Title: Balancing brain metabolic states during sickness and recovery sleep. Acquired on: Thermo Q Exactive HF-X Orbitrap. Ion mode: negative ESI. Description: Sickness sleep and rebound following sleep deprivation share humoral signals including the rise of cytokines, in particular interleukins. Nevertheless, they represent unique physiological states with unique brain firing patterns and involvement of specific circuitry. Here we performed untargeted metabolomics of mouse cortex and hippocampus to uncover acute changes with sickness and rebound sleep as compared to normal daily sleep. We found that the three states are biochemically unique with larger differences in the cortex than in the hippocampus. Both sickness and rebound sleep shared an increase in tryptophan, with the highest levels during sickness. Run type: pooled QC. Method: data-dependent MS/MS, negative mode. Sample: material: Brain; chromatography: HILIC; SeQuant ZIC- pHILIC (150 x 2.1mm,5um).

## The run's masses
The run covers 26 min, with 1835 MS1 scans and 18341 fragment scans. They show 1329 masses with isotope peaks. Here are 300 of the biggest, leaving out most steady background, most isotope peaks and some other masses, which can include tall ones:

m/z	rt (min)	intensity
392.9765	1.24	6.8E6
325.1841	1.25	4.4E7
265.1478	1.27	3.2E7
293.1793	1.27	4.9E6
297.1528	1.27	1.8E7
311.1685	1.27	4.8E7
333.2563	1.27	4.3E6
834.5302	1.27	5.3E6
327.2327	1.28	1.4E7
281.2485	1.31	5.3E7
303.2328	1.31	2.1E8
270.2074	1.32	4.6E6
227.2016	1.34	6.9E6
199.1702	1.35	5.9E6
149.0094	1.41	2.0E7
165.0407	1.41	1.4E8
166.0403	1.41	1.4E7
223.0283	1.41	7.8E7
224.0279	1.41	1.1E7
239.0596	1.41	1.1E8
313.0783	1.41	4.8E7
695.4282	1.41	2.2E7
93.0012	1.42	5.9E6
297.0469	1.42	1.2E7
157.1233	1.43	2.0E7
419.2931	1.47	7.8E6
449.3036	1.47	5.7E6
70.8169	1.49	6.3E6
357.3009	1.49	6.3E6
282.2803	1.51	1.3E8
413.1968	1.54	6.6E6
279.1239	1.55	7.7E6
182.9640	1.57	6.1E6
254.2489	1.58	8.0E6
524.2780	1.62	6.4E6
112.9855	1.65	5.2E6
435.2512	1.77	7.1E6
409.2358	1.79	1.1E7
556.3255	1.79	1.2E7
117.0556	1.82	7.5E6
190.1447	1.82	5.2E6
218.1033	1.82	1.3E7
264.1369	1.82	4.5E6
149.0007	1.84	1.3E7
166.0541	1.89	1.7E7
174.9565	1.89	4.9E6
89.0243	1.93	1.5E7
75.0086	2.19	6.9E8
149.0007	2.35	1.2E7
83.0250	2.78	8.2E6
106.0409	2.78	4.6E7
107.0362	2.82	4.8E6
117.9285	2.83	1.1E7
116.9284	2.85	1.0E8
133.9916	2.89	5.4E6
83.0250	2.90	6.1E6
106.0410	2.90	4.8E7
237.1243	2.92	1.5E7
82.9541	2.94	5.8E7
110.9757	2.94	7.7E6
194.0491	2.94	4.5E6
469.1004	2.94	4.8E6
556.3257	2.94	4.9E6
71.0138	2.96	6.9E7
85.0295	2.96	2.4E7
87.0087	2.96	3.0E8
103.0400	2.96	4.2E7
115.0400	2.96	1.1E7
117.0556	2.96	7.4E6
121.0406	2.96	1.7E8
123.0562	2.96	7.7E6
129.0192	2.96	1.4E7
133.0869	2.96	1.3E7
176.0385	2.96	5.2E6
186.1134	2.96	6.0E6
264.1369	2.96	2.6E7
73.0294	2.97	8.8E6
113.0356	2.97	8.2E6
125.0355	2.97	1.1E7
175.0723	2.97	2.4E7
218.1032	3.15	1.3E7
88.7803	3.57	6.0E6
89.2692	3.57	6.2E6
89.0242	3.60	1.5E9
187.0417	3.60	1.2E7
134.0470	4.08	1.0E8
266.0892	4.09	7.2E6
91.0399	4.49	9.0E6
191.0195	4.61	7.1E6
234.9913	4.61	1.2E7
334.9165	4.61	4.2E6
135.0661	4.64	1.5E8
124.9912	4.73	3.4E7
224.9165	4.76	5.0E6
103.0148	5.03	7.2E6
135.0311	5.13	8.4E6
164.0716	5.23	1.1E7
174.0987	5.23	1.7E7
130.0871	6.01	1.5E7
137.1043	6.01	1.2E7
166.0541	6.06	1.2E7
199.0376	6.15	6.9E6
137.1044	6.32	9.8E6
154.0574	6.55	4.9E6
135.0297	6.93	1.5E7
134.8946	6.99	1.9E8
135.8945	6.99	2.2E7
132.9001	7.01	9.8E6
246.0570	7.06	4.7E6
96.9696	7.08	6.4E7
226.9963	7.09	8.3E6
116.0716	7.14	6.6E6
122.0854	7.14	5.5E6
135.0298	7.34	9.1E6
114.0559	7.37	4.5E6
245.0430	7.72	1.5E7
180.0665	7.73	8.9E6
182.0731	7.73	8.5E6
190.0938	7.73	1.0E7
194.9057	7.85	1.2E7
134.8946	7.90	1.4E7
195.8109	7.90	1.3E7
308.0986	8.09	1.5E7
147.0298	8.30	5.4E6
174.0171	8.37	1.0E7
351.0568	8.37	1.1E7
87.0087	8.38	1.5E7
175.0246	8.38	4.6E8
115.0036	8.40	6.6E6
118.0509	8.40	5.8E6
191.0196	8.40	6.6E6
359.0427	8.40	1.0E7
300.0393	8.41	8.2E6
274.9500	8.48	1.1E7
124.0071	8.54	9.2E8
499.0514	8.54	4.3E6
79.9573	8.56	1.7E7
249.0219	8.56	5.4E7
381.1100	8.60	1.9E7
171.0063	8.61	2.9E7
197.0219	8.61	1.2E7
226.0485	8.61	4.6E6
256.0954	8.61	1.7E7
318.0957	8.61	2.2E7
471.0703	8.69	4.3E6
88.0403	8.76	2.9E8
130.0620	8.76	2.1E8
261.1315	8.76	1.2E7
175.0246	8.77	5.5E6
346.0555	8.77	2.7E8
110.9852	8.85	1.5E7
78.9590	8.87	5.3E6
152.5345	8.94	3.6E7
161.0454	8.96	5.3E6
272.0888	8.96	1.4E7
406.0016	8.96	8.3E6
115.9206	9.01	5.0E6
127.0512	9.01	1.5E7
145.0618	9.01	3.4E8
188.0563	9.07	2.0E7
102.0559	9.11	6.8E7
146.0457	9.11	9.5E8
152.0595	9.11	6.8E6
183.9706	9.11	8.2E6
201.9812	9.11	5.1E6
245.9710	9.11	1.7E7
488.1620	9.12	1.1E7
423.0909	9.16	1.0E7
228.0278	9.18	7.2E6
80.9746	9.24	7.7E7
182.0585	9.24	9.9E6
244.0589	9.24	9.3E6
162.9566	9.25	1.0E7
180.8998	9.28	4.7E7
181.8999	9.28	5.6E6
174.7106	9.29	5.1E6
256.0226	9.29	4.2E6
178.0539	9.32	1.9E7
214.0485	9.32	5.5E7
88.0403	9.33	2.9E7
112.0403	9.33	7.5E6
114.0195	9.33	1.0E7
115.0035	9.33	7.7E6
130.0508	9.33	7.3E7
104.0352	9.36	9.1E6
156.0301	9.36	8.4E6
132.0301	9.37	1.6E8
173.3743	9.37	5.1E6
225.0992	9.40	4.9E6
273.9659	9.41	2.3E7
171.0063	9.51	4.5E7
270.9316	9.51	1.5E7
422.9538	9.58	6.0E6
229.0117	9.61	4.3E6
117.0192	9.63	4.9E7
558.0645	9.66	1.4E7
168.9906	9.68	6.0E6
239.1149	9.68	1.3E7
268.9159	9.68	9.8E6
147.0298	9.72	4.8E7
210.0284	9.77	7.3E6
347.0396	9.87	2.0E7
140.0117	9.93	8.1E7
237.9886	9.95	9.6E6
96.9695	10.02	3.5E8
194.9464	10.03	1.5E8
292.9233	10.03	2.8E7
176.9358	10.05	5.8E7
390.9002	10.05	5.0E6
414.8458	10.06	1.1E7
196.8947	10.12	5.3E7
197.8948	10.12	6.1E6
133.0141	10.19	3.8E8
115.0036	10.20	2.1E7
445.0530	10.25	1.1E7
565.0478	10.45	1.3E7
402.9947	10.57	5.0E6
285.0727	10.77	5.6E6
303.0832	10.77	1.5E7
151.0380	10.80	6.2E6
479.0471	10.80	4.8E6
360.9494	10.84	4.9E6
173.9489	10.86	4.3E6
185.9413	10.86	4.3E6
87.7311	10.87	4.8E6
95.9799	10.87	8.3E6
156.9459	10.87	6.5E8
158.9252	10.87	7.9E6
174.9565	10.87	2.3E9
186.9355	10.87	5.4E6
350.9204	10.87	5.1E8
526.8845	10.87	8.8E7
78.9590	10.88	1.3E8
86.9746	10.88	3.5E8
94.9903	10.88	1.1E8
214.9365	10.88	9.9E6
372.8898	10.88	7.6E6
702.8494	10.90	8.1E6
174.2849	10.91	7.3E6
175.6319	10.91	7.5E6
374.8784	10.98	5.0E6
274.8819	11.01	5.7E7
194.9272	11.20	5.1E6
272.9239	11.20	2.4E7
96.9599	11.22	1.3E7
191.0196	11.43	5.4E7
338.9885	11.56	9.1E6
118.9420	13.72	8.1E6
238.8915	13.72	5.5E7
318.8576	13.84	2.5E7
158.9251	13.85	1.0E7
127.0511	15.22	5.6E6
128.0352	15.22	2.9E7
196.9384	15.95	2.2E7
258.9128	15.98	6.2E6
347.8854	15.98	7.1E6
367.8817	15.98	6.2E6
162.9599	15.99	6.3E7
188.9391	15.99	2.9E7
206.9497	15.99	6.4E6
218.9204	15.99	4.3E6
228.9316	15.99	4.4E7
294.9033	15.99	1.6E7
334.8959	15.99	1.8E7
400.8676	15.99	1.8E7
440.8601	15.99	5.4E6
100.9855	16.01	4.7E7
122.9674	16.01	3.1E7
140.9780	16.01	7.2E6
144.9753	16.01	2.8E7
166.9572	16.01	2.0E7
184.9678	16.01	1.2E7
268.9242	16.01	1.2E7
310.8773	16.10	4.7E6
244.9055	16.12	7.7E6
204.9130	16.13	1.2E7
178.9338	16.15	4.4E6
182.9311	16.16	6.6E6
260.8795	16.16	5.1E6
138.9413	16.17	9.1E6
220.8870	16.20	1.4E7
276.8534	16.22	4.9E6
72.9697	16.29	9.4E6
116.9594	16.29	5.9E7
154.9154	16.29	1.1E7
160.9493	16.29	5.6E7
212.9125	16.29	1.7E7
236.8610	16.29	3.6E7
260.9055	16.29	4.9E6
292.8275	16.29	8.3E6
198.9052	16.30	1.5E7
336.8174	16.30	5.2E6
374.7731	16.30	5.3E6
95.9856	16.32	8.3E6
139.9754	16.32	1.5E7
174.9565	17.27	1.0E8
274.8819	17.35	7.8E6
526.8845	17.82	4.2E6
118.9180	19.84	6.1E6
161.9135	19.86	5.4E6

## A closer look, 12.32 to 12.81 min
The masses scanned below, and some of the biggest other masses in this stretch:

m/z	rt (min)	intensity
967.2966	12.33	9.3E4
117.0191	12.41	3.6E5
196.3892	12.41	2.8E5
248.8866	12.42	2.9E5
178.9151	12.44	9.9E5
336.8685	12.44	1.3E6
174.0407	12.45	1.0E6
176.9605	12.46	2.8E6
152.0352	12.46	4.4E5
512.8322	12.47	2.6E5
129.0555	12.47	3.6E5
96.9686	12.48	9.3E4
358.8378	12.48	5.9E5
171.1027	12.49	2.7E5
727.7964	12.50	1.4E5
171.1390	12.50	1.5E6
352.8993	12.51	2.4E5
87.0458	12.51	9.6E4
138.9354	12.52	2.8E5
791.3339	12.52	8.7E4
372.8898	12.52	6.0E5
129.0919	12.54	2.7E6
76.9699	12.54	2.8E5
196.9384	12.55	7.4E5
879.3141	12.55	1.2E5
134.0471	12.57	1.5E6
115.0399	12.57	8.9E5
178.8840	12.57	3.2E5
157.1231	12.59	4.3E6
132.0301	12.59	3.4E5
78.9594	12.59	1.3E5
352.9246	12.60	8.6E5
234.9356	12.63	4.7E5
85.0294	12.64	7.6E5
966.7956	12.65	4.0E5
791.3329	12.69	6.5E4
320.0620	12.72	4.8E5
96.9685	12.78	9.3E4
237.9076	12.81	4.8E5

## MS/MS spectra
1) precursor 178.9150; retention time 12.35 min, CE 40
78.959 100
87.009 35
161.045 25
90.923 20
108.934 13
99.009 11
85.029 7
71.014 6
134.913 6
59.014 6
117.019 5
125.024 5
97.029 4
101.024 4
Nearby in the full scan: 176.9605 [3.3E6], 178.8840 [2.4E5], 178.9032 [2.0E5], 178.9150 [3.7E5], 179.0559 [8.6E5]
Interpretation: No confident formula. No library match. The spectrum may be mixed.

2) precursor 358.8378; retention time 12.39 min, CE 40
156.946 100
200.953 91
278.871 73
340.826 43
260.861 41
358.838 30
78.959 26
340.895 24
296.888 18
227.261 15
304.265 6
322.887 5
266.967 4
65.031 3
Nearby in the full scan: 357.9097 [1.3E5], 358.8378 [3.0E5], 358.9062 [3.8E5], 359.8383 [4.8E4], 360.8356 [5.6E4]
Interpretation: Likely inorganic or metal-containing ion. The spectrum may be mixed.

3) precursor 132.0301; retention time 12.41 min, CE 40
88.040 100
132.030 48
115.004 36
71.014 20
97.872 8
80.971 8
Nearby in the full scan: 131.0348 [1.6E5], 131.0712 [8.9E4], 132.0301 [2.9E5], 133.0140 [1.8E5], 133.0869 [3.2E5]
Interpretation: Composition C4H6NO4-; not identified further.
Fragment ions: 71.014 C3H3O2-; 88.040 C3H6NO2-; 115.004 C4H3O4-; 132.030 C4H6NO4- (precursor)

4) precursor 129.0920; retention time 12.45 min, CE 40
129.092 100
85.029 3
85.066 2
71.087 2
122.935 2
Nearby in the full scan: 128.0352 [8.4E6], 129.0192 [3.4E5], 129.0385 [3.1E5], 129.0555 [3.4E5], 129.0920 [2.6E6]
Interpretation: Likely formula C7H14O2 ([M-H]-, ion C7H13O2-).
Fragment ions: 71.087 C5H11-; 85.029 C4H5O2-; 85.066 C5H9O-; 129.092 C7H13O2- (precursor)
Structure candidates for C7H14O2 [M-H]-, most likely first: 0.35 2-methylhexanoic acid, CCCCC(C)C(=O)O; 0.10 CCC(C)CCC(=O)O; 0.07 3-ethylpent-1-ene-2,3-diol, C=C(O)C(O)(CC)CC; 0.48 other

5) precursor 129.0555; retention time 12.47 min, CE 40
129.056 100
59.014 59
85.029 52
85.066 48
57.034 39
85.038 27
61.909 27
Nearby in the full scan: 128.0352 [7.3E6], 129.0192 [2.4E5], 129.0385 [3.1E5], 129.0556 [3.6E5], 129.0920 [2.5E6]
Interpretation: Composition C6H9O3-; not identified further.
Fragment ions: 57.034 C3H5O-; 59.014 C2H3O2-; 85.029 C4H5O2-; 85.066 C5H9O-; 129.056 C6H9O3- (precursor)

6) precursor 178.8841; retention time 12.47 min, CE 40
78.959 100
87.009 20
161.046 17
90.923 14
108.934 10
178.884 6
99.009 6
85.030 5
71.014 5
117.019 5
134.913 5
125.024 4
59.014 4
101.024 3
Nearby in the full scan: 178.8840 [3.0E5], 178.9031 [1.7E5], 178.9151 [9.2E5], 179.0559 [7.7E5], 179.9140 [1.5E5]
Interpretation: No confident formula. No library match. The spectrum may be mixed.

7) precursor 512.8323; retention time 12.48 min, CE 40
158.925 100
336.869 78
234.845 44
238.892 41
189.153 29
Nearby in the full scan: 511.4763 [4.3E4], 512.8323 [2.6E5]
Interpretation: Likely inorganic or metal-containing ion.

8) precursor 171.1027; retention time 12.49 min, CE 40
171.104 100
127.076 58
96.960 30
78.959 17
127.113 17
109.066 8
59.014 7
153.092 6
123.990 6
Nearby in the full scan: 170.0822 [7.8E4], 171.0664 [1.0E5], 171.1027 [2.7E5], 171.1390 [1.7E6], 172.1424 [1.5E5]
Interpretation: Composition C9H15O3-; not identified further.
Fragment ions: 59.014 C2H3O2-; 109.066 C7H9O-; 127.076 C7H11O2-; 127.113 C8H15O-; 153.092 C9H13O2-; 171.104 C9H15O3- (precursor)

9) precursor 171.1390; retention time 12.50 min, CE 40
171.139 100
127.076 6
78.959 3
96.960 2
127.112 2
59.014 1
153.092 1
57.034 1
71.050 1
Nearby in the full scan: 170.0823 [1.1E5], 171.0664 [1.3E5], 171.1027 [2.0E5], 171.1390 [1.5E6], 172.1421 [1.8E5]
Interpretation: Likely formula C10H20O2 ([M-H]-, ion C10H19O2-).
Fragment ions: 57.034 C3H5O-; 59.014 C2H3O2-; 71.050 C4H7O-; 127.076 C7H11O2-; 127.112 C8H15O-; 171.139 C10H19O2- (precursor)

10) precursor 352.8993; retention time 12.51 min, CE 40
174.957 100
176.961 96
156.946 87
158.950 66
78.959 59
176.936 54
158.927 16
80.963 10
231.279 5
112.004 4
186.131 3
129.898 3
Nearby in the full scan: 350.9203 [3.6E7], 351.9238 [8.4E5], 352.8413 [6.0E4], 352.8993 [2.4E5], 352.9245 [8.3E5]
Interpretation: Likely inorganic or metal-containing ion. The spectrum may be mixed.

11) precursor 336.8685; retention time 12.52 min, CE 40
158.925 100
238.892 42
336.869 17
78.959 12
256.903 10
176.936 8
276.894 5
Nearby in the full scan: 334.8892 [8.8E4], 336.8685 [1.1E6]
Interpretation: Tentative composition CH5ClO12P3-.
Fragment ions: 158.925 CHClO5P-; 176.936 CH3ClO6P-; 238.892 CH2ClO8P2-; 256.903 CH4ClO9P2-; 336.869 CH5ClO12P3- (precursor)

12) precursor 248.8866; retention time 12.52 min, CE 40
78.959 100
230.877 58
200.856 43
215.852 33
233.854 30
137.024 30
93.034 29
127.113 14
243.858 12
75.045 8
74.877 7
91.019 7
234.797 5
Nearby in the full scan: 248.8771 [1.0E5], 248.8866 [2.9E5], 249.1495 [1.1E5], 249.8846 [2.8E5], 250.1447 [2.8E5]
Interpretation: Likely inorganic or metal-containing ion.

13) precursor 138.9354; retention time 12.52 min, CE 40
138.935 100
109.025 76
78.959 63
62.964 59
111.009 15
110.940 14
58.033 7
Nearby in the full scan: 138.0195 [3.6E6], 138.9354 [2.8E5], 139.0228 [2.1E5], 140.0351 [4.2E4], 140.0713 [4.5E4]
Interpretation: Neutral losses: CO to 110.940. No confident formula. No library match.

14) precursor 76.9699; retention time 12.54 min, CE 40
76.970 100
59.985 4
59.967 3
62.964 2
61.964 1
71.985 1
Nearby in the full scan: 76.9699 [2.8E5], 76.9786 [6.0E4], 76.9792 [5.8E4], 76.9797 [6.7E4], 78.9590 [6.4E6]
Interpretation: Likely inorganic or metal-containing ion.

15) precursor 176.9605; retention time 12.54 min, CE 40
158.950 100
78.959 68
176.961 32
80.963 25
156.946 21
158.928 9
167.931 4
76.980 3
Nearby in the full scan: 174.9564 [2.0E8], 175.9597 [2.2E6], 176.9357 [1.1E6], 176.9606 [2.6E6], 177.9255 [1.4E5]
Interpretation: Likely inorganic or metal-containing ion.

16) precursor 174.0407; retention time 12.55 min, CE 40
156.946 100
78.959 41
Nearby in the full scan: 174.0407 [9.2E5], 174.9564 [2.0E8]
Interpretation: Tentative composition C6H8NO5-. Much of the strong signal is not assigned to this ion.

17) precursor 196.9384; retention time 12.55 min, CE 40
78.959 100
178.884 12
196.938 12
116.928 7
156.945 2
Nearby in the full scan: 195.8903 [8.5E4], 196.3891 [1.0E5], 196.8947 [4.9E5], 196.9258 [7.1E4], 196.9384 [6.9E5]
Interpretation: [M+Na-2H]- of CH6O6P2, probably Medronic acid, O=P(O)(O)CP(=O)(O)O. Another ion of the same compound would help confirm this. The spectrum may be mixed.
Fragment ions: 78.959 O3P- metaphosphate; 196.938 CH4NaO6P2- (precursor)

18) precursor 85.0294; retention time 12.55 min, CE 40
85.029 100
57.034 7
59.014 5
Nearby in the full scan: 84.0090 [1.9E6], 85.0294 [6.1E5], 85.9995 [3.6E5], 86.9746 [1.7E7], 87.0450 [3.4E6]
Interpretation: Composition C4H5O2-; not identified further. Another ion of the same compound would help confirm this.
Fragment ions: 57.034 C3H5O-; 59.014 C2H3O2-; 85.029 C4H5O2- (precursor)

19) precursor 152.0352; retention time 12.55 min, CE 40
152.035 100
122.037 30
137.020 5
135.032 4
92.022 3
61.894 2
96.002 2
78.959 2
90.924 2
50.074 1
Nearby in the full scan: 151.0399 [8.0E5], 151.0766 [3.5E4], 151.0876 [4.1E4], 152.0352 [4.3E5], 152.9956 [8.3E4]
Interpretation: Composition C7H6NO3-; not identified further. A better scan would help confirm this.

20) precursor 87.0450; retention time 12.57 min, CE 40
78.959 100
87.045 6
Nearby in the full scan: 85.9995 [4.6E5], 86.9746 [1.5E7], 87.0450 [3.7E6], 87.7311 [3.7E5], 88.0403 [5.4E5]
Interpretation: Tentative composition C4H7O2-. Much of the strong signal is not assigned to this ion. The spectrum may be mixed.

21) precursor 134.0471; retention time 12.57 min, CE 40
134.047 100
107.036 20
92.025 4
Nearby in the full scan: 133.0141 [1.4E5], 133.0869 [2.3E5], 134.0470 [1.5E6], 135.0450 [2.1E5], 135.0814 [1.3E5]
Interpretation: Composition C5H4N5-; not identified further.
Fragment ions: 92.025 C4H2N3-; 107.036 C4H3N4-; 134.047 C5H4N5- (precursor)

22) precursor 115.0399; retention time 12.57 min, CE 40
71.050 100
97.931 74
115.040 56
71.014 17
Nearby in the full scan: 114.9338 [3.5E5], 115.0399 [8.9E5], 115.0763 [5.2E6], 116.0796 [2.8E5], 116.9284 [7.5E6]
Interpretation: Likely formula C5H8O3 ([M-H]-, ion C5H7O3-).
Fragment ions: 71.014 C3H3O2-; 71.050 C4H7O-; 115.040 C5H7O3- (precursor)
Structure candidates for C5H8O3 [M-H]-, most likely first: 0.21 Levulinic acid, CC(=O)CCC(=O)O; 0.06 3-Oxopentanoic acid, CCC(=O)CC(=O)O; 0.05 5-oxopentanoate, O=CCCCC(=O)O; 0.68 other

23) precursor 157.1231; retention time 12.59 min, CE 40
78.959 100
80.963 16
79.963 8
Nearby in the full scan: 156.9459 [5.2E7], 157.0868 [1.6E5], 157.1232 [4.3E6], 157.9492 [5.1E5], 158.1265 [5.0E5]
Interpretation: Tentative composition C9H17O2-. Much of the strong signal is not assigned to this ion. The spectrum may be mixed.

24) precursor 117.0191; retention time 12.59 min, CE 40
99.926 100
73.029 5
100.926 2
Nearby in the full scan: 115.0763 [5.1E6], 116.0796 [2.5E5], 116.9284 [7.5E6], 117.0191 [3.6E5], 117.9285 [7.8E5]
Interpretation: Composition C4H5O4-; not identified further. The spectrum may be mixed.

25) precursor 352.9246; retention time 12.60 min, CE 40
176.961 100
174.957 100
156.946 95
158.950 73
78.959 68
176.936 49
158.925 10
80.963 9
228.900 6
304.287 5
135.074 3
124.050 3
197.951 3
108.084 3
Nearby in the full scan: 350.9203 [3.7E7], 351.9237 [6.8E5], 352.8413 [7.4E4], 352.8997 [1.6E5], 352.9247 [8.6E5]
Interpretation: Likely inorganic or metal-containing ion.

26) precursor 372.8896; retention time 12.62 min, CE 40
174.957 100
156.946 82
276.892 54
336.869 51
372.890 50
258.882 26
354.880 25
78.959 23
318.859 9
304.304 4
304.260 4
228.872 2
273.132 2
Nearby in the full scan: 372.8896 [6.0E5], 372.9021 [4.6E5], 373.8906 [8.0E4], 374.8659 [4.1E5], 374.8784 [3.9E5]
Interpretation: Likely inorganic or metal-containing ion.

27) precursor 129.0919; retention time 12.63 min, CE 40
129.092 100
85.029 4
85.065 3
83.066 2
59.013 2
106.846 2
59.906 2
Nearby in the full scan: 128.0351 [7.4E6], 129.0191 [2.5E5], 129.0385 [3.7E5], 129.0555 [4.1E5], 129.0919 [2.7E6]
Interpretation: Likely formula C7H14O2 ([M-H]-, ion C7H13O2-).
Fragment ions: 59.013 C2H3O2-; 85.029 C4H5O2-; 85.065 C5H9O-; 129.092 C7H13O2- (precursor)

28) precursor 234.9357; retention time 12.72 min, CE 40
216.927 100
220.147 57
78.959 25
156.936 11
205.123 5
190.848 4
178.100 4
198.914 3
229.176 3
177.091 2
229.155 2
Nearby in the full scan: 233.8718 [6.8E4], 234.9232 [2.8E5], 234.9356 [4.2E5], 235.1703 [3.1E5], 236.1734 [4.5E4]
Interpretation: Likely inorganic or metal-containing ion. The spectrum may be mixed.

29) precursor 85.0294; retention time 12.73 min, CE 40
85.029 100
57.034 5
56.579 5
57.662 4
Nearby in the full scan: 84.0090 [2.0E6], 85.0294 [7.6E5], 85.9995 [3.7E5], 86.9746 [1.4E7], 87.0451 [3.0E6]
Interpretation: Composition C4H5O2-; not identified further. A better scan would help confirm this.

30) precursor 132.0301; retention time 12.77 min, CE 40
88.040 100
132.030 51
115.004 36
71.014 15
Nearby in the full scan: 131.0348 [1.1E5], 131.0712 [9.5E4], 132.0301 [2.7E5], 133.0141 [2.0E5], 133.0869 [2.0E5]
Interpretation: Composition C4H6NO4-; not identified further. Class: Carboxylic acids and derivatives.
Fragment ions: 71.014 C3H3O2-; 88.040 C3H6NO2-; 115.004 C4H3O4-; 132.030 C4H6NO4- (precursor)

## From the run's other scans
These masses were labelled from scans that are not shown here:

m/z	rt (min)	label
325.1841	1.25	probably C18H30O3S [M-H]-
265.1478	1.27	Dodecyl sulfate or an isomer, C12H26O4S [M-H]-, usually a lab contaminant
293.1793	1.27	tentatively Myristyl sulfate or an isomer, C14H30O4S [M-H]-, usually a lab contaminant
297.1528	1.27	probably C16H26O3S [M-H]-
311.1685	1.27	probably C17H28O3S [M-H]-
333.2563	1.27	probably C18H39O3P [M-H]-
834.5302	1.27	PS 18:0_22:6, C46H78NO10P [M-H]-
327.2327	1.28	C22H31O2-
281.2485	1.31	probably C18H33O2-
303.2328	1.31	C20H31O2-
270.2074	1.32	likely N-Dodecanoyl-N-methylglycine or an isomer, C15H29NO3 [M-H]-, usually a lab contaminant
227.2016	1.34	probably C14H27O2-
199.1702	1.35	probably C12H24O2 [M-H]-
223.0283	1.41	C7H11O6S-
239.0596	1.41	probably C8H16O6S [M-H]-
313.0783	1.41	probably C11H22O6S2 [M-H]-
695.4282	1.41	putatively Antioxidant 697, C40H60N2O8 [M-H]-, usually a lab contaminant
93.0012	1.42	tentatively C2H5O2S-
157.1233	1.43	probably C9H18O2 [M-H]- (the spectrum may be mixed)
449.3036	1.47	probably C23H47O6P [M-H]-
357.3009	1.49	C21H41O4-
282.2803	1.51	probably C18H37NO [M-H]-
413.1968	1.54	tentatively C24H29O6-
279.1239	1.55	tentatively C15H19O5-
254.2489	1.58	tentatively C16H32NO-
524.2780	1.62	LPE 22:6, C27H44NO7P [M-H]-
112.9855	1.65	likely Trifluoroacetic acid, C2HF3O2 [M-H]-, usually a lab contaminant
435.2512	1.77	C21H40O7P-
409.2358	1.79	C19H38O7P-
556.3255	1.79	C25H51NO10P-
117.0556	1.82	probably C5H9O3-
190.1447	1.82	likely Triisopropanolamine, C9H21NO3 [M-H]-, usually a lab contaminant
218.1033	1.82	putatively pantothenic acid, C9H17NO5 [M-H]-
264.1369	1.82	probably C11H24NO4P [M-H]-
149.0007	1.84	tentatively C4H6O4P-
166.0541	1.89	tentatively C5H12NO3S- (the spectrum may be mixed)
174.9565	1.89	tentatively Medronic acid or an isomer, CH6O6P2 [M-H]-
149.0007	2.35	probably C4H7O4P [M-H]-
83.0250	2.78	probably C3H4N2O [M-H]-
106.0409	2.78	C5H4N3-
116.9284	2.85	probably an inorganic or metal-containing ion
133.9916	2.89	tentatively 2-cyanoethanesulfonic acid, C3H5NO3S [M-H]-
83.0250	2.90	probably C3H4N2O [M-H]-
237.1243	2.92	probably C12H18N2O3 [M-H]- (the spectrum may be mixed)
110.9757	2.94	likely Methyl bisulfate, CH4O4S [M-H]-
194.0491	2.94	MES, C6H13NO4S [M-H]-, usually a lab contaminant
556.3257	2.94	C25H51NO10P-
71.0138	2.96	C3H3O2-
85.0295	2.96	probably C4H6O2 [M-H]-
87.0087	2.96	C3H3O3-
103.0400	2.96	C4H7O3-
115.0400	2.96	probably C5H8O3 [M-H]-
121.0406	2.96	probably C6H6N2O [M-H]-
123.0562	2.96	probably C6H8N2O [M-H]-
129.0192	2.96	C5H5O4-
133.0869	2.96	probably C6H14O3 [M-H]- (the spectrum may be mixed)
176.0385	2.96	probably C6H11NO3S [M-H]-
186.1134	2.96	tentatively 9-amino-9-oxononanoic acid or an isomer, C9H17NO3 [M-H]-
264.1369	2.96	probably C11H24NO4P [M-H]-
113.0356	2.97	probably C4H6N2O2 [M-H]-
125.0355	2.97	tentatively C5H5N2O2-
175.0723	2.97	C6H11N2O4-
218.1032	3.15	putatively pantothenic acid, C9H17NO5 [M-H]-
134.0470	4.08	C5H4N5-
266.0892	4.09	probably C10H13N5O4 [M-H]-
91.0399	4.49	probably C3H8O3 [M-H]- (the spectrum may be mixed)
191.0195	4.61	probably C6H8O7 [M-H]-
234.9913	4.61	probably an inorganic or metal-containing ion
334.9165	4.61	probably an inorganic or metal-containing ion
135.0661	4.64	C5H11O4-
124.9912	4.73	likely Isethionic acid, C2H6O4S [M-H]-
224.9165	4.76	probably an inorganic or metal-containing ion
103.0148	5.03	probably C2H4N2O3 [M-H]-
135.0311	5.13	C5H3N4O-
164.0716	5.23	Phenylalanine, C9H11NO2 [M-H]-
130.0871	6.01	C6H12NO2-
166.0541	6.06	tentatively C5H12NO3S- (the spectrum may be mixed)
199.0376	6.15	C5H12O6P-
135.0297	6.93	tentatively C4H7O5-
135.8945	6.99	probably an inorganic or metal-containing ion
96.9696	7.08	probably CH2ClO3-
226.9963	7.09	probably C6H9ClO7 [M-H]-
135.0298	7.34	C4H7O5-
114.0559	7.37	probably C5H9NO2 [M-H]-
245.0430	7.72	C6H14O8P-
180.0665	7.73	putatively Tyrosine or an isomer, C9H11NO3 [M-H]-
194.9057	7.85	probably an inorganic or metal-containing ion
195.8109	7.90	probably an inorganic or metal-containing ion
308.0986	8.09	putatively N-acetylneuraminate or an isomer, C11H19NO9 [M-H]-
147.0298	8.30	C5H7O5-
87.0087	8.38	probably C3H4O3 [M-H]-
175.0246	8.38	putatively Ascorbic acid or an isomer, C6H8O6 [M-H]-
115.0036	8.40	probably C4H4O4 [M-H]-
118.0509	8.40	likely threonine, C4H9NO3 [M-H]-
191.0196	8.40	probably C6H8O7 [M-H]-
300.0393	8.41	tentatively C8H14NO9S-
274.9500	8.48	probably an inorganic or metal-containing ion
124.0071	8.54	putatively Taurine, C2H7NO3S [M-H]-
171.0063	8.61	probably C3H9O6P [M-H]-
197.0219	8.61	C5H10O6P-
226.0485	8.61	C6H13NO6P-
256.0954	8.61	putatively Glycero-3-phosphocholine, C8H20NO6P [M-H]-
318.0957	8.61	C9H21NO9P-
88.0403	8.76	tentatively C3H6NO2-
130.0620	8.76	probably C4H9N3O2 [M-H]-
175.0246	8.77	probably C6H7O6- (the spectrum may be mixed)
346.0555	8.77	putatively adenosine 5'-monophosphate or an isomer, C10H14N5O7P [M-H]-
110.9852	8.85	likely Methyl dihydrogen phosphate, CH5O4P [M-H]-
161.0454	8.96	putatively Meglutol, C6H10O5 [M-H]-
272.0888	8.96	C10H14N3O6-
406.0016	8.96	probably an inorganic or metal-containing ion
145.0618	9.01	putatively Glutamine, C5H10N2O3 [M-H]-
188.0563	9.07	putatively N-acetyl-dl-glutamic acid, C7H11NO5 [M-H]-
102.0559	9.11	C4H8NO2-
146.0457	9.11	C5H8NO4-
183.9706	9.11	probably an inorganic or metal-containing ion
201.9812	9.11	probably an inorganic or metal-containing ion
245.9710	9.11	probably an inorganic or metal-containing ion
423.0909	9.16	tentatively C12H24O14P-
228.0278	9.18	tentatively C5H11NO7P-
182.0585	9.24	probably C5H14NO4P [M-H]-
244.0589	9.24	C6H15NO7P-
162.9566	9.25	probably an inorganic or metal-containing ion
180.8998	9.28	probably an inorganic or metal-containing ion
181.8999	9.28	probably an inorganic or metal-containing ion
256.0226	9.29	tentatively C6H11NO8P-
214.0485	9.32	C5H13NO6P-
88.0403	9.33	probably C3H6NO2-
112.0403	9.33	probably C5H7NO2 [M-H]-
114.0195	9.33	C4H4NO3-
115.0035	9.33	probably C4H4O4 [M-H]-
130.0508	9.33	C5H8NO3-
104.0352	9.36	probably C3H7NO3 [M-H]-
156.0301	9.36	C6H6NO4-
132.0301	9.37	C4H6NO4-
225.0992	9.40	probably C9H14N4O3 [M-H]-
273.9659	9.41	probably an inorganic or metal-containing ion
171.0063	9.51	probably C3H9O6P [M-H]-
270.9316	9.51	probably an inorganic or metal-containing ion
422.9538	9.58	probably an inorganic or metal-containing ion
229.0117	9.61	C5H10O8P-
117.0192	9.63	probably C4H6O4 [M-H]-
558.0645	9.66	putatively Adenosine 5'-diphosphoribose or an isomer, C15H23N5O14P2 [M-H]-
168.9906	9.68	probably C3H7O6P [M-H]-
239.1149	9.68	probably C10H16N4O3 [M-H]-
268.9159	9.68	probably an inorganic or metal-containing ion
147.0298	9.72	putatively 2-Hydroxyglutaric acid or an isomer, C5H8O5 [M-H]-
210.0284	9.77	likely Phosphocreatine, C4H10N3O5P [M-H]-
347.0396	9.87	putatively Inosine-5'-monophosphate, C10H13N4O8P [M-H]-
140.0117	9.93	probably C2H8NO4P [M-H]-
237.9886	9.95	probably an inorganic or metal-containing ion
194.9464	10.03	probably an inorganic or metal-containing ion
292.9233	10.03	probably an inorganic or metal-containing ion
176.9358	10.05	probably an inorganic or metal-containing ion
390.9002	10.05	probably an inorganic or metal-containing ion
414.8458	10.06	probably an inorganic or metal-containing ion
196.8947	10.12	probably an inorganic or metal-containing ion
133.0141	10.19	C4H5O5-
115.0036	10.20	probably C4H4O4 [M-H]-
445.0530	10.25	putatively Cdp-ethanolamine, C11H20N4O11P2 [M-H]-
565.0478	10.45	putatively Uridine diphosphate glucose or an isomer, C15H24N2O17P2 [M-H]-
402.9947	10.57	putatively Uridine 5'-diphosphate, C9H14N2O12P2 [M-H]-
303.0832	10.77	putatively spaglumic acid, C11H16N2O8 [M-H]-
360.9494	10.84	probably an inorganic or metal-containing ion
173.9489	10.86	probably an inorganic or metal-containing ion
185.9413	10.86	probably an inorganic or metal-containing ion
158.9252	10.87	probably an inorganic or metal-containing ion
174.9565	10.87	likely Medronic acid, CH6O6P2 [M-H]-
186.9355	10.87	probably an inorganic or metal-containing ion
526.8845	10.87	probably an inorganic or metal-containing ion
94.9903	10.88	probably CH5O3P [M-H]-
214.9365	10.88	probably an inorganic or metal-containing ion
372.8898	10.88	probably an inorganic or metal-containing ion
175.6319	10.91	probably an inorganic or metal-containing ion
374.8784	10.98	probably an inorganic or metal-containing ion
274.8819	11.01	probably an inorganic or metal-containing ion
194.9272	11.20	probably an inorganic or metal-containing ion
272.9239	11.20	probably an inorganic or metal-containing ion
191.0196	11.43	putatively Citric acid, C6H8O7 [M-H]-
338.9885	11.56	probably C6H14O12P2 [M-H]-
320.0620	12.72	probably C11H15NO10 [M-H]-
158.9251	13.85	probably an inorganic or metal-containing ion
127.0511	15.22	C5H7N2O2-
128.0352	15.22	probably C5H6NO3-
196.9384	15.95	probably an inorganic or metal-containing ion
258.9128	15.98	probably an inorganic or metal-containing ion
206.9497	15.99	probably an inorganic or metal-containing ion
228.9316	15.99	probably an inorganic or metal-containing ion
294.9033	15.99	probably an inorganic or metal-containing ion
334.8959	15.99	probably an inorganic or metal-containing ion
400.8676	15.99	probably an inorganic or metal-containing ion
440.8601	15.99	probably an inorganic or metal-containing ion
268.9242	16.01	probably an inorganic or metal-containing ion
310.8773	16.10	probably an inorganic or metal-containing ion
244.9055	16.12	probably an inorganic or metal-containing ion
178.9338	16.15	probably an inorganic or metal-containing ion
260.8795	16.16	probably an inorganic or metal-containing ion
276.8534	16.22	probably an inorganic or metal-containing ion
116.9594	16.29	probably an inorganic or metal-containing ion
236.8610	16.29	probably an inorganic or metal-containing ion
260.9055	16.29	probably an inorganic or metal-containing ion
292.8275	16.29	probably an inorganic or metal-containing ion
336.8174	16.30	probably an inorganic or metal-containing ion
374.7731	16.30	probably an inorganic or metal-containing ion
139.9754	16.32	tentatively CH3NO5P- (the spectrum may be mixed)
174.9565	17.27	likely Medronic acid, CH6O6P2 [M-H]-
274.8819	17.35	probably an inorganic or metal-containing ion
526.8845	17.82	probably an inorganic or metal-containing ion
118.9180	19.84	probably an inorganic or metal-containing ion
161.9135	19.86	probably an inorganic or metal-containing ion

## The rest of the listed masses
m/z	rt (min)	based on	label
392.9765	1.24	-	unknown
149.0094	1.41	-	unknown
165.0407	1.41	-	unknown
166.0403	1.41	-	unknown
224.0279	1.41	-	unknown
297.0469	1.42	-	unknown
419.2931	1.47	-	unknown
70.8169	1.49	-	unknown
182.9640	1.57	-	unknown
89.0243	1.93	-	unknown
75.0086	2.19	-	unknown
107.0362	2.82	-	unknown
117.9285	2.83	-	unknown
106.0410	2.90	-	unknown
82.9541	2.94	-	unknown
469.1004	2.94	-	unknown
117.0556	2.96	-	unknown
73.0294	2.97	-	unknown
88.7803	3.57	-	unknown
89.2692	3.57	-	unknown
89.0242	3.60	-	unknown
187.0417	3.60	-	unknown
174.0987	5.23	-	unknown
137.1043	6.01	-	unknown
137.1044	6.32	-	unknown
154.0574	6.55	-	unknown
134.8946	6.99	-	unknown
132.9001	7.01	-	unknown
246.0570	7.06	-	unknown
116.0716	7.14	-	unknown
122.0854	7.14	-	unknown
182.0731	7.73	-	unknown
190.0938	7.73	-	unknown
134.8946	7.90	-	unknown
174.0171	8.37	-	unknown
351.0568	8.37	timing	probably [2M-H]- of the molecule that gives 175.0246 (putatively Ascorbic acid or an isomer)
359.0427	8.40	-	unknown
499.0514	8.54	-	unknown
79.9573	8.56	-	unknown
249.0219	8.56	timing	probably [2M-H]- of the molecule that gives 124.0071 (putatively Taurine)
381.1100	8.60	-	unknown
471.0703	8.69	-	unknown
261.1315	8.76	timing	probably [2M-H]- of the molecule that gives 130.0620 (C4H9N3O2)
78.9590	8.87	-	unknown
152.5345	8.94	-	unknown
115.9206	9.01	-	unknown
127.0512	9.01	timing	probably [M-H-H2O]- of the molecule that gives 145.0618 (putatively Glutamine)
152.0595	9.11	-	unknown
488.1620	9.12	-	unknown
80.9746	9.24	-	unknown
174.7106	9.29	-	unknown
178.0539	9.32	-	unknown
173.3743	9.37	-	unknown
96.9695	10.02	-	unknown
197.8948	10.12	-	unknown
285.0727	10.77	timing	probably [M-H-H2O]- of the molecule that gives 303.0832 (putatively spaglumic acid)
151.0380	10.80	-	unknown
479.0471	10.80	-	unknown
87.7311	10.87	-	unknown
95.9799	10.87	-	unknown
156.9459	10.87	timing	probably [M-H-H2O]- of the molecule that gives 174.9565 (likely Medronic acid)
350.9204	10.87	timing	probably [2M-H]- of the molecule that gives 174.9565 (likely Medronic acid)
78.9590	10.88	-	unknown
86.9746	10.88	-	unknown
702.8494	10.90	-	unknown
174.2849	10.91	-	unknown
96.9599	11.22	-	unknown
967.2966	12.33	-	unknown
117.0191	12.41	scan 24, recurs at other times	probably C4H5O4- (the spectrum may be mixed) (perhaps background, or a peak's tail)
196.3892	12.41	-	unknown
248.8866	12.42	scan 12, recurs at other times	probably an inorganic or metal-containing ion (perhaps background, or a peak's tail)
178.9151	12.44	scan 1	unknown
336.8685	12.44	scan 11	tentatively CH5ClO12P3-
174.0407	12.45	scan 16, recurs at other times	tentatively C6H8NO5- (the spectrum may be mixed) (perhaps background, or a peak's tail)
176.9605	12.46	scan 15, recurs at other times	probably an inorganic or metal-containing ion (perhaps background, or a peak's tail)
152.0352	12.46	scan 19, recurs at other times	probably C7H6NO3- (perhaps background, or a peak's tail)
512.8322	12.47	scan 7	probably an inorganic or metal-containing ion
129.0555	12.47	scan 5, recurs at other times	C6H9O3- (perhaps background, or a peak's tail)
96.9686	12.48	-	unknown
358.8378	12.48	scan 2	probably an inorganic or metal-containing ion
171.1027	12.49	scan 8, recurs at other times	C9H15O3- (perhaps background, or a peak's tail)
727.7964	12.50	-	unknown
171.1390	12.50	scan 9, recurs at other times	probably C10H20O2 [M-H]- (perhaps background, or a peak's tail)
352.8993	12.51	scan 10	probably an inorganic or metal-containing ion
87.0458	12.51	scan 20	tentatively C4H7O2- (the spectrum may be mixed)
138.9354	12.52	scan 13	unknown
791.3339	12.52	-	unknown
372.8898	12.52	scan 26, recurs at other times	probably an inorganic or metal-containing ion (perhaps background, or a peak's tail)
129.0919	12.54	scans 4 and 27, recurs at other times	probably C7H14O2 [M-H]- (perhaps background, or a peak's tail)
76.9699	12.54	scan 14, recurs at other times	probably an inorganic or metal-containing ion (perhaps background, or a peak's tail)
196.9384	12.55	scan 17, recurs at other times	likely Medronic acid, CH6O6P2 [M+Na-2H]- (the spectrum may be mixed) (perhaps background, or a peak's tail)
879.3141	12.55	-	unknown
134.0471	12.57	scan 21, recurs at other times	C5H4N5- (perhaps background, or a peak's tail)
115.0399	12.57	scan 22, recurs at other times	probably C5H8O3 [M-H]- (perhaps background, or a peak's tail)
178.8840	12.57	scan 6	unknown
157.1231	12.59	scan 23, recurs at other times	tentatively C9H17O2- (the spectrum may be mixed) (perhaps background, or a peak's tail)
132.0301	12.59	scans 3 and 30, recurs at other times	C4H6NO4- (perhaps background, or a peak's tail)
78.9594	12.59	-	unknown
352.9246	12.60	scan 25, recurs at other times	probably an inorganic or metal-containing ion (perhaps background, or a peak's tail)
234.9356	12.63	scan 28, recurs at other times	probably an inorganic or metal-containing ion (perhaps background, or a peak's tail)
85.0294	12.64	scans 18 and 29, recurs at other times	probably C4H5O2- (perhaps background, or a peak's tail)
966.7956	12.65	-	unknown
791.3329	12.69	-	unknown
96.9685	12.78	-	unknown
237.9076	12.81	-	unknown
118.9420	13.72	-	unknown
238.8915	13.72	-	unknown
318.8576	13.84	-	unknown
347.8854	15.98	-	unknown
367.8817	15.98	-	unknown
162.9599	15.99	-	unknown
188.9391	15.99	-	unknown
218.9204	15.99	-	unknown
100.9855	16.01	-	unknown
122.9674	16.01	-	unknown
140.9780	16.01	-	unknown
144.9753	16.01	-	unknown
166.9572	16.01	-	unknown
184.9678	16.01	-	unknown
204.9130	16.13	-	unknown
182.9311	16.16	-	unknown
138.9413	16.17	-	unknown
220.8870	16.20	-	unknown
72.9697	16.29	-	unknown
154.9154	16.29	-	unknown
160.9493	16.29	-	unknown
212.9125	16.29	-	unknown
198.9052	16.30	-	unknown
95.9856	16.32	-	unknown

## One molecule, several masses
- At 8.38 min, 2 masses probably come from one molecule, putatively Ascorbic acid or an isomer (C6H8O6): 175.0246 [M-H]- and 351.0568 [2M-H]-.
- At 8.54 min, 2 masses probably come from one molecule, putatively Taurine (C2H7NO3S): 124.0071 [M-H]- and 249.0219 [2M-H]-.
- At 8.76 min, 2 masses probably come from one molecule, C4H9N3O2: 130.0620 [M-H]- and 261.1315 [2M-H]-.
- At 9.01 min, 2 masses probably come from one molecule, putatively Glutamine (C5H10N2O3): 145.0618 [M-H]- and 127.0512 [M-H-H2O]-.
- At 10.77 min, 2 masses probably come from one molecule, putatively spaglumic acid (C11H16N2O8): 303.0832 [M-H]- and 285.0727 [M-H-H2O]-.
- At 10.87 min, 3 masses probably come from one molecule, likely Medronic acid (CH6O6P2): 174.9565 [M-H]-, 156.9459 [M-H-H2O]- and 350.9204 [2M-H]-.